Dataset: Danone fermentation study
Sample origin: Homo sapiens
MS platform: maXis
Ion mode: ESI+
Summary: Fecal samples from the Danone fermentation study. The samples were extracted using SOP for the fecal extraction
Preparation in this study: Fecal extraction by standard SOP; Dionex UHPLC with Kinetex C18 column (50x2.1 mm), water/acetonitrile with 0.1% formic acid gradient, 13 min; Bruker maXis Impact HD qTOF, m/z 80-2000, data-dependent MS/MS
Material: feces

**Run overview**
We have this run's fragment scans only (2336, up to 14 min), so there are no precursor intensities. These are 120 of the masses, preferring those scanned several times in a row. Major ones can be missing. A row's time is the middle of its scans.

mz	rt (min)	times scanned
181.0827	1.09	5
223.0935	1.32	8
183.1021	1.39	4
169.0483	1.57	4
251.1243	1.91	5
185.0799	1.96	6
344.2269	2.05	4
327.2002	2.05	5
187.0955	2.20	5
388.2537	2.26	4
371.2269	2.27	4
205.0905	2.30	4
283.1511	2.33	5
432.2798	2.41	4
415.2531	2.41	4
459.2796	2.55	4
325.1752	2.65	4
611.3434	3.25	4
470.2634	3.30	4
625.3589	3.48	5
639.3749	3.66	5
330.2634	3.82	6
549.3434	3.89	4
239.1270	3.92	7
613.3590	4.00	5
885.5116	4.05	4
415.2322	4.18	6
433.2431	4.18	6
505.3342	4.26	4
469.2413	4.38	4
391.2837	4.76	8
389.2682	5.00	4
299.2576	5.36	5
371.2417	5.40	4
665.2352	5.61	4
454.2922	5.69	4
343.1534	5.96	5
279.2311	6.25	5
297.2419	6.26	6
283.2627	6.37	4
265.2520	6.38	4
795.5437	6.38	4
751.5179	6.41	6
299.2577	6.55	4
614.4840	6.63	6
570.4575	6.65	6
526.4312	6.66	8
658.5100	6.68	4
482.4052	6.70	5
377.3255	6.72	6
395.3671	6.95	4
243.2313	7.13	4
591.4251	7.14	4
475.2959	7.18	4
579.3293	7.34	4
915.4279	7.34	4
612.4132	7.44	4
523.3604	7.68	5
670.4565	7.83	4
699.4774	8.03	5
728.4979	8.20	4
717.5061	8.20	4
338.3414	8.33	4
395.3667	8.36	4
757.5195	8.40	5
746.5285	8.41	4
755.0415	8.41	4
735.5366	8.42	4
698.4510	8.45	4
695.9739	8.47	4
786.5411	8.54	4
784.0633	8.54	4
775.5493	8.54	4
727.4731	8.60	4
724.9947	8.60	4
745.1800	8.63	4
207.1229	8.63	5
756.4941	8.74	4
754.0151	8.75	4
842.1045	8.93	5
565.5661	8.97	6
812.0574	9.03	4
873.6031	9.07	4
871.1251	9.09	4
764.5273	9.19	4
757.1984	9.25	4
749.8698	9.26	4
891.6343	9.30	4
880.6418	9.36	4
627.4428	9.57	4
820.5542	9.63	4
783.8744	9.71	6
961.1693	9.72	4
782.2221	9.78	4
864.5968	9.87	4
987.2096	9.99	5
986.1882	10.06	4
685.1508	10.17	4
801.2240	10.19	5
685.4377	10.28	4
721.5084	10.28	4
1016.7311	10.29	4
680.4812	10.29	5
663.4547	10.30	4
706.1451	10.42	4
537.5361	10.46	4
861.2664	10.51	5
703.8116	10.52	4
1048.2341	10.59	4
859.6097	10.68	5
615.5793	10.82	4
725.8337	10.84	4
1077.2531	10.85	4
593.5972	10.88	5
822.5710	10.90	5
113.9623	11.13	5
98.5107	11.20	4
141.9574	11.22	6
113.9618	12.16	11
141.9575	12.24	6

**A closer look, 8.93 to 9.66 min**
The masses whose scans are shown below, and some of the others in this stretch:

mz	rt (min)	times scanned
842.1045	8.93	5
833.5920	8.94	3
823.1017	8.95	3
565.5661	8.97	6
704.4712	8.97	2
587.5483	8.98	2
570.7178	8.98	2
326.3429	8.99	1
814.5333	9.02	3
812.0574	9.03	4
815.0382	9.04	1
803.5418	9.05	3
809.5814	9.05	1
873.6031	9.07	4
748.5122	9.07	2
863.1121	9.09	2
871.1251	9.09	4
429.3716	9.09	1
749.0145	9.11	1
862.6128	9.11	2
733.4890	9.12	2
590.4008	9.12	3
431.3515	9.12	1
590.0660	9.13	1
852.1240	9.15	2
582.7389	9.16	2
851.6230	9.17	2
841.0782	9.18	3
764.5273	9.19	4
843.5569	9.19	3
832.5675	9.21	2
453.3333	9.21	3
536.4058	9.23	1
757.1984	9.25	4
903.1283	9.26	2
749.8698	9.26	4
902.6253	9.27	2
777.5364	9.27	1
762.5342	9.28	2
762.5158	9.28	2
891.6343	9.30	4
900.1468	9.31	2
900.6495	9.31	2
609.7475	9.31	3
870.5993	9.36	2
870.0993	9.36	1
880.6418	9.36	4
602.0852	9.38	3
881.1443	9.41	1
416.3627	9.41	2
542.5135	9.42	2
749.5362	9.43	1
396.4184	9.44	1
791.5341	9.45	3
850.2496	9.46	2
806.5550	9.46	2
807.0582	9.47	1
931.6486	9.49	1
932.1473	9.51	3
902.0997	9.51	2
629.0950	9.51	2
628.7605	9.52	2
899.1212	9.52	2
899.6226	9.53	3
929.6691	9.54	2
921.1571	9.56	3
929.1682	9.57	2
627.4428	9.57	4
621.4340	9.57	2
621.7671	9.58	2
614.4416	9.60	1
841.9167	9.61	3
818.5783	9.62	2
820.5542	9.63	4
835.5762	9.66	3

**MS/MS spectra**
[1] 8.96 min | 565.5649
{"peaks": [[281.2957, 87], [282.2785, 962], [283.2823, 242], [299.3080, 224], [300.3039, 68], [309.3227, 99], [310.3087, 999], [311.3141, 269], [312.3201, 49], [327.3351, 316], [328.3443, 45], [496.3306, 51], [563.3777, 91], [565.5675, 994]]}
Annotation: Tentative formulas, best first: C36H73N2O2+ 0.33.

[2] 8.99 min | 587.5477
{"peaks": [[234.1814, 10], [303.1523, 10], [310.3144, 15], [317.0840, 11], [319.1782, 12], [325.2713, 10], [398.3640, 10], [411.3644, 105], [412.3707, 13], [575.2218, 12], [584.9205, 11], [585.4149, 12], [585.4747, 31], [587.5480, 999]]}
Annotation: Best ion formula, uncertain: C36H72N2NaO2+. Another ion of the same compound would help confirm this.

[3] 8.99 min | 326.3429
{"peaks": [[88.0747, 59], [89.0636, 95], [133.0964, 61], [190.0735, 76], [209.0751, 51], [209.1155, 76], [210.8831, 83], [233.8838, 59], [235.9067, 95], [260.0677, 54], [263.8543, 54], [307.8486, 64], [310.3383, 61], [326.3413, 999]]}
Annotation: Best ion formula, uncertain: C21H44NO+. This scan alone may not settle the call.

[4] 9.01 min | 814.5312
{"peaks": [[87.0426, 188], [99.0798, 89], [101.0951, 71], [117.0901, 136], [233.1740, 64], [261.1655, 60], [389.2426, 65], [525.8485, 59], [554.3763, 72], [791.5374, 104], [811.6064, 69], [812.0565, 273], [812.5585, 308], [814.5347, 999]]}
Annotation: Fragments with one fitting formula: 87.0426 C4H7O2+.

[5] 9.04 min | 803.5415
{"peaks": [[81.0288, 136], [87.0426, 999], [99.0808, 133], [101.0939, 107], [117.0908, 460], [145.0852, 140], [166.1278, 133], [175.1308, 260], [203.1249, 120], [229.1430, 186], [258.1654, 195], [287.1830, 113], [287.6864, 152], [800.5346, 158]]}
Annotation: Best ion formula, uncertain: C48H76NaO8+. This scan alone may not settle the call.
Peak assignments:
287.1830 = C15H27O5+
229.1430 = C12H21O4+
175.1308 = C9H19O3+
145.0852 = C7H13O3+
117.0908 = C6H13O2+
87.0426 = C4H7O2+

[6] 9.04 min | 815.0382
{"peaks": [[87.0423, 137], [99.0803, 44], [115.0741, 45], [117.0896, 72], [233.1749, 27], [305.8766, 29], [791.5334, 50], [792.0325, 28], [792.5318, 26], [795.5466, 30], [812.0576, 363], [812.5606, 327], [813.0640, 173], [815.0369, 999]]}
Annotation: Fragments with one fitting formula: 99.0803 C6H11O+.

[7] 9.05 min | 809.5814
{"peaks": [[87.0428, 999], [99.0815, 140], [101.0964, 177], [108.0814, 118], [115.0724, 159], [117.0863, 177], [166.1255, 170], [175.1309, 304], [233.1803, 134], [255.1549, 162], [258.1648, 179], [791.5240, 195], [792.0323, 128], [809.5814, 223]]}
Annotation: Fragments with one fitting formula: 101.0964 C6H13O+, 87.0428 C4H7O2+.

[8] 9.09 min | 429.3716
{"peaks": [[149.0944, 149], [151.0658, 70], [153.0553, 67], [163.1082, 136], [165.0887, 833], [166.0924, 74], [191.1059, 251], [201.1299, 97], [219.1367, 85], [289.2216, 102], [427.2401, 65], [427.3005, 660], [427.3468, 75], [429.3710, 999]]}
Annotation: Composition C29H49O2+; not identified further.

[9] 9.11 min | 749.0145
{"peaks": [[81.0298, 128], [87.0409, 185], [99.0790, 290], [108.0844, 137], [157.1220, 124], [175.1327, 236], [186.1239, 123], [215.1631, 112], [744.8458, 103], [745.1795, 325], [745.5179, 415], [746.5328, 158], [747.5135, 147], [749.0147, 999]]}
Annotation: Fragments with one fitting formula: 157.1220 C9H17O2+.

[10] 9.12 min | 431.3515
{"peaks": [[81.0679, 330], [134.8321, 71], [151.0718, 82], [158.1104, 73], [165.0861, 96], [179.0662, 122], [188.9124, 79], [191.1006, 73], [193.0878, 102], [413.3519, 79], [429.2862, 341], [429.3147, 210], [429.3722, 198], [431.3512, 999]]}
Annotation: Best ion formula, uncertain: C28H47O3+. Much of the strong signal is not assigned to this ion.

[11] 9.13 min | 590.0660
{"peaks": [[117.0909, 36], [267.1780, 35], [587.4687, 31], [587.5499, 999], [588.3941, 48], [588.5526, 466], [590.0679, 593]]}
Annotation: Reads as inorganic or metal-containing ion. This scan alone may not settle the call.

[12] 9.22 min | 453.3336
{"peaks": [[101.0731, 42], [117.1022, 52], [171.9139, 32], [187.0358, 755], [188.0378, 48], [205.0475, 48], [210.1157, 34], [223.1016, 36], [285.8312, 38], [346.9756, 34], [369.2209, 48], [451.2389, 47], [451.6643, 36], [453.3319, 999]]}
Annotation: Best ion formula, uncertain: C30H45O3+. This scan alone may not settle the call.

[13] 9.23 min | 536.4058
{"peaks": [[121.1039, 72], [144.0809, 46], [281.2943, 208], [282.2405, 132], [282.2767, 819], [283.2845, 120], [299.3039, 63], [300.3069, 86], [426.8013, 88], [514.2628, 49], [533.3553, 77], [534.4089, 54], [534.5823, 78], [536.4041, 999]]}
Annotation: Best ion formula, uncertain: C35H54NO3+. This scan alone may not settle the call.
Peak assignments:
536.4041 = C35H54NO3+ (precursor)
282.2767 = C18H36NO+
282.2405 = C17H32NO2+

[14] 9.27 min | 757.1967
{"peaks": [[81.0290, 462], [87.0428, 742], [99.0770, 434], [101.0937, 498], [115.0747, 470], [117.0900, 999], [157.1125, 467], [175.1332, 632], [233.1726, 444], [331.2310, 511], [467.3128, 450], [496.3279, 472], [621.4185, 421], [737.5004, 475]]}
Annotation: Fragments with one fitting formula: 115.0747 C6H11O2+, 87.0428 C4H7O2+.

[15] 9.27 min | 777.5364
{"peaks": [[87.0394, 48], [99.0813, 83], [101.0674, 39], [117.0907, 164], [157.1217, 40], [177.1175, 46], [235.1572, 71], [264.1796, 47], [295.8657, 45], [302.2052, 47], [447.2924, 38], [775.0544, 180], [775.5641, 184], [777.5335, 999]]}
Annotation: Fragments with one fitting formula: 157.1217 C9H17O2+, 117.0907 C6H13O2+.

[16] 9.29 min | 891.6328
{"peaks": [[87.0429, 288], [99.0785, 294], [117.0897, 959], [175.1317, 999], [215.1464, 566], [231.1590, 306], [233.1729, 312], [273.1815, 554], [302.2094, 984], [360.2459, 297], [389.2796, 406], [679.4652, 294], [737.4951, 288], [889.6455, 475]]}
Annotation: Fragments with one fitting formula: 87.0429 C4H7O2+.

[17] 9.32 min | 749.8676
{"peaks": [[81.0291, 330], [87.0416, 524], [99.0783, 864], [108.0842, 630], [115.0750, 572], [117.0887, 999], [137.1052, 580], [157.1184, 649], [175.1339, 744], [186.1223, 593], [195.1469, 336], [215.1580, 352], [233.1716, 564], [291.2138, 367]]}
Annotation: Fragments with one fitting formula: 115.0750 C6H11O2+.

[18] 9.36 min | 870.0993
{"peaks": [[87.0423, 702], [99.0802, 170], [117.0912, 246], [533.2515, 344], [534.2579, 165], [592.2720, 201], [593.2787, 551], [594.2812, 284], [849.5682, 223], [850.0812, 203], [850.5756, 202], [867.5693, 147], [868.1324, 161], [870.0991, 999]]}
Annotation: Fragments with one fitting formula: 117.0912 C6H13O2+, 99.0802 C6H11O+.

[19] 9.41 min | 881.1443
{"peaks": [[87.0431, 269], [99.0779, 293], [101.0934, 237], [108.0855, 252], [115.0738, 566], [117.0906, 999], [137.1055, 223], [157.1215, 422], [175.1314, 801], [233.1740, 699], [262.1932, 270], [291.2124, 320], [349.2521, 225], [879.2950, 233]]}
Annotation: Fragments with one fitting formula: 157.1215 C9H17O2+, 137.1055 C8H13N2+, 117.0906 C6H13O2+, 87.0431 C4H7O2+.

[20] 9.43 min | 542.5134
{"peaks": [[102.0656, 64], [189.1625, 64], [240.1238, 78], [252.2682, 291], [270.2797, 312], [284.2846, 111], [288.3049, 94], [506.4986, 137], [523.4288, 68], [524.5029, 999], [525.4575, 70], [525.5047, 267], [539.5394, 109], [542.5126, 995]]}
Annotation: C33H68NO4+; most likely C33H67NO4 as [M+H]+. No structure assigned.
Peak assignments:
542.5126 = C33H68NO4+ (precursor)
524.5029 = C33H66NO3+
252.2682 = C17H34N+
189.1625 = C14H21+

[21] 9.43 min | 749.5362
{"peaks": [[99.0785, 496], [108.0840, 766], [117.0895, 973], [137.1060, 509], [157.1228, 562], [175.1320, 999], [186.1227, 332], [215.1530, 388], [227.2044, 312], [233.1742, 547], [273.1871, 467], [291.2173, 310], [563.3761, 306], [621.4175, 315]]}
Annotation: Fragments with one fitting formula: 137.1060 C8H13N2+.

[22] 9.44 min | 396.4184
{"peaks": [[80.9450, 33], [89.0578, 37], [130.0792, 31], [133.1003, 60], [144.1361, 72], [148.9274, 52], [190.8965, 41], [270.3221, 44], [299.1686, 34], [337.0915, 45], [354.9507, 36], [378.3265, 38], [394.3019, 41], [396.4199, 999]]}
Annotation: Best ion formula, uncertain: C26H54NO+. This scan alone may not settle the call.

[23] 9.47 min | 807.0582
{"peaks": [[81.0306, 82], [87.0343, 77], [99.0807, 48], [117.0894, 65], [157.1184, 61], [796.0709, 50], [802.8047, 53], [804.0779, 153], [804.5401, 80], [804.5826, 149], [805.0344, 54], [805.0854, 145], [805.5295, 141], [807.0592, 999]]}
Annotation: Fragments with one fitting formula: 99.0807 C6H11O+.

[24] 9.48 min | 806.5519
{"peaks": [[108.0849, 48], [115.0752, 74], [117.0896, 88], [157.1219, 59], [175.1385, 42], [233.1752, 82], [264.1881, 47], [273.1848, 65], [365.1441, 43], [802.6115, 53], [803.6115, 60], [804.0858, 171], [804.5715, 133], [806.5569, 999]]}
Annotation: Fragments with one fitting formula: 157.1219 C9H17O2+, 115.0752 C6H11O2+.

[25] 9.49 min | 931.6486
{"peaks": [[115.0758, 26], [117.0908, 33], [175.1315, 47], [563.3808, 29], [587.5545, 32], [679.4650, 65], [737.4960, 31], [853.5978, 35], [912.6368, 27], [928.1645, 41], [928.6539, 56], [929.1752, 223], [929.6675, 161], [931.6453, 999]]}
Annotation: Losses from the precursor: C6H6 to 853.5978. Fragments with one fitting formula: 117.0908 C6H13O2+.

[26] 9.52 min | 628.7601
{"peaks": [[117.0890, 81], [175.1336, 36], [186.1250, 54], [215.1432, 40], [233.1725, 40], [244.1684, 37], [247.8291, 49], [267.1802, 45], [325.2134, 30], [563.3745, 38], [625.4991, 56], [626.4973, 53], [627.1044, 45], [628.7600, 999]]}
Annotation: Reads as inorganic or metal-containing ion. This scan alone may not settle the call.

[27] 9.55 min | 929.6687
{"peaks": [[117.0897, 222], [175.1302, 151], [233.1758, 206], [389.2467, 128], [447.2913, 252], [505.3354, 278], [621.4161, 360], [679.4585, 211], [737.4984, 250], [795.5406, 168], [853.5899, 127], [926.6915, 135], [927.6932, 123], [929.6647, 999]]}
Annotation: Not annotated.

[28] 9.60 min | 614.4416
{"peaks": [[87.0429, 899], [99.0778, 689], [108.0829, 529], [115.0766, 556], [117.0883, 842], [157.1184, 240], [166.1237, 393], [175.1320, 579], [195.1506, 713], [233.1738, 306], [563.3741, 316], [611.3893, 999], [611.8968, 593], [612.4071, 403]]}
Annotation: Fragments with one fitting formula: 87.0429 C4H7O2+.

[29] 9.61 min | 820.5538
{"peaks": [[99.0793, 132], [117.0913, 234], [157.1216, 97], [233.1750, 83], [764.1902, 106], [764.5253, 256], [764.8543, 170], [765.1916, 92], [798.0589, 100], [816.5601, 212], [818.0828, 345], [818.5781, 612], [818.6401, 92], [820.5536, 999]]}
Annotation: Fragments with one fitting formula: 157.1216 C9H17O2+.

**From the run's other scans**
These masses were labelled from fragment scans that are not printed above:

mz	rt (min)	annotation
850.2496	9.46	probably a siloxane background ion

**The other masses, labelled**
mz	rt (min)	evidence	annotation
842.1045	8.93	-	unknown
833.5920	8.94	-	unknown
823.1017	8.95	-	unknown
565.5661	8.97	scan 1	unknown
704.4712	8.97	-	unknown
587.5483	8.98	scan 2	tentatively C36H72N2NaO2+
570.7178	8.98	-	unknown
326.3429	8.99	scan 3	tentatively C21H44NO+
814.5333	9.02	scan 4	unknown
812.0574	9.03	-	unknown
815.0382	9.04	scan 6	unknown
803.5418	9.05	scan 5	tentatively C48H76NaO8+
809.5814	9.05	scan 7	unknown
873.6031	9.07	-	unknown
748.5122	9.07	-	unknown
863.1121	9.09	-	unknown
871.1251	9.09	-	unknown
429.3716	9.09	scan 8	probably C29H49O2+
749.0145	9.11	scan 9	unknown
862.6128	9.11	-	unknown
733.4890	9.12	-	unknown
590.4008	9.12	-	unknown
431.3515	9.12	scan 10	tentatively C28H47O3+ (the spectrum may be mixed)
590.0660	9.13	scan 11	probably an inorganic or metal-containing ion
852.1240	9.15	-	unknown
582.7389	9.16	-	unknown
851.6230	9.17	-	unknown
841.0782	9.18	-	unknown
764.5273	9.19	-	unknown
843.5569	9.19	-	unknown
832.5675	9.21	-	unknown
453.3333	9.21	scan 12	tentatively C30H45O3+
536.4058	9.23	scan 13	tentatively C35H54NO3+
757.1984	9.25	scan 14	unknown
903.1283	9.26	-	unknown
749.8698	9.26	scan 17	unknown
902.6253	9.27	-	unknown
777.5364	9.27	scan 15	unknown
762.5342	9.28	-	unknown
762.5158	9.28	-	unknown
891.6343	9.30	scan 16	unknown
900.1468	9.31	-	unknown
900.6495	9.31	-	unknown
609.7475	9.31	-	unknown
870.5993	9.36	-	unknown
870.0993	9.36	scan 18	unknown
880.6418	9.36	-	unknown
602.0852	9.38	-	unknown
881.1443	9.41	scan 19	unknown
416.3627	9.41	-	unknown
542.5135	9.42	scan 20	probably C33H67NO4 [M+H]+
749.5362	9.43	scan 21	unknown
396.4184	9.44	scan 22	tentatively C26H54NO+
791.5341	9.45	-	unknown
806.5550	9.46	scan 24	unknown
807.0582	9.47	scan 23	unknown
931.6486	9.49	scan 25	unknown
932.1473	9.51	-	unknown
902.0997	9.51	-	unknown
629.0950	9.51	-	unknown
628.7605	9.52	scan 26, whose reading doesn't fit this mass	unknown
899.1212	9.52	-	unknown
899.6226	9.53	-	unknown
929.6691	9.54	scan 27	unknown
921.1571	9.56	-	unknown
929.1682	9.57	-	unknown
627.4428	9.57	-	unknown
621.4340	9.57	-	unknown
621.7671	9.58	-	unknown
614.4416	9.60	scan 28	unknown
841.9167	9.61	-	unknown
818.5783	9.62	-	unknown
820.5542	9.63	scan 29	unknown
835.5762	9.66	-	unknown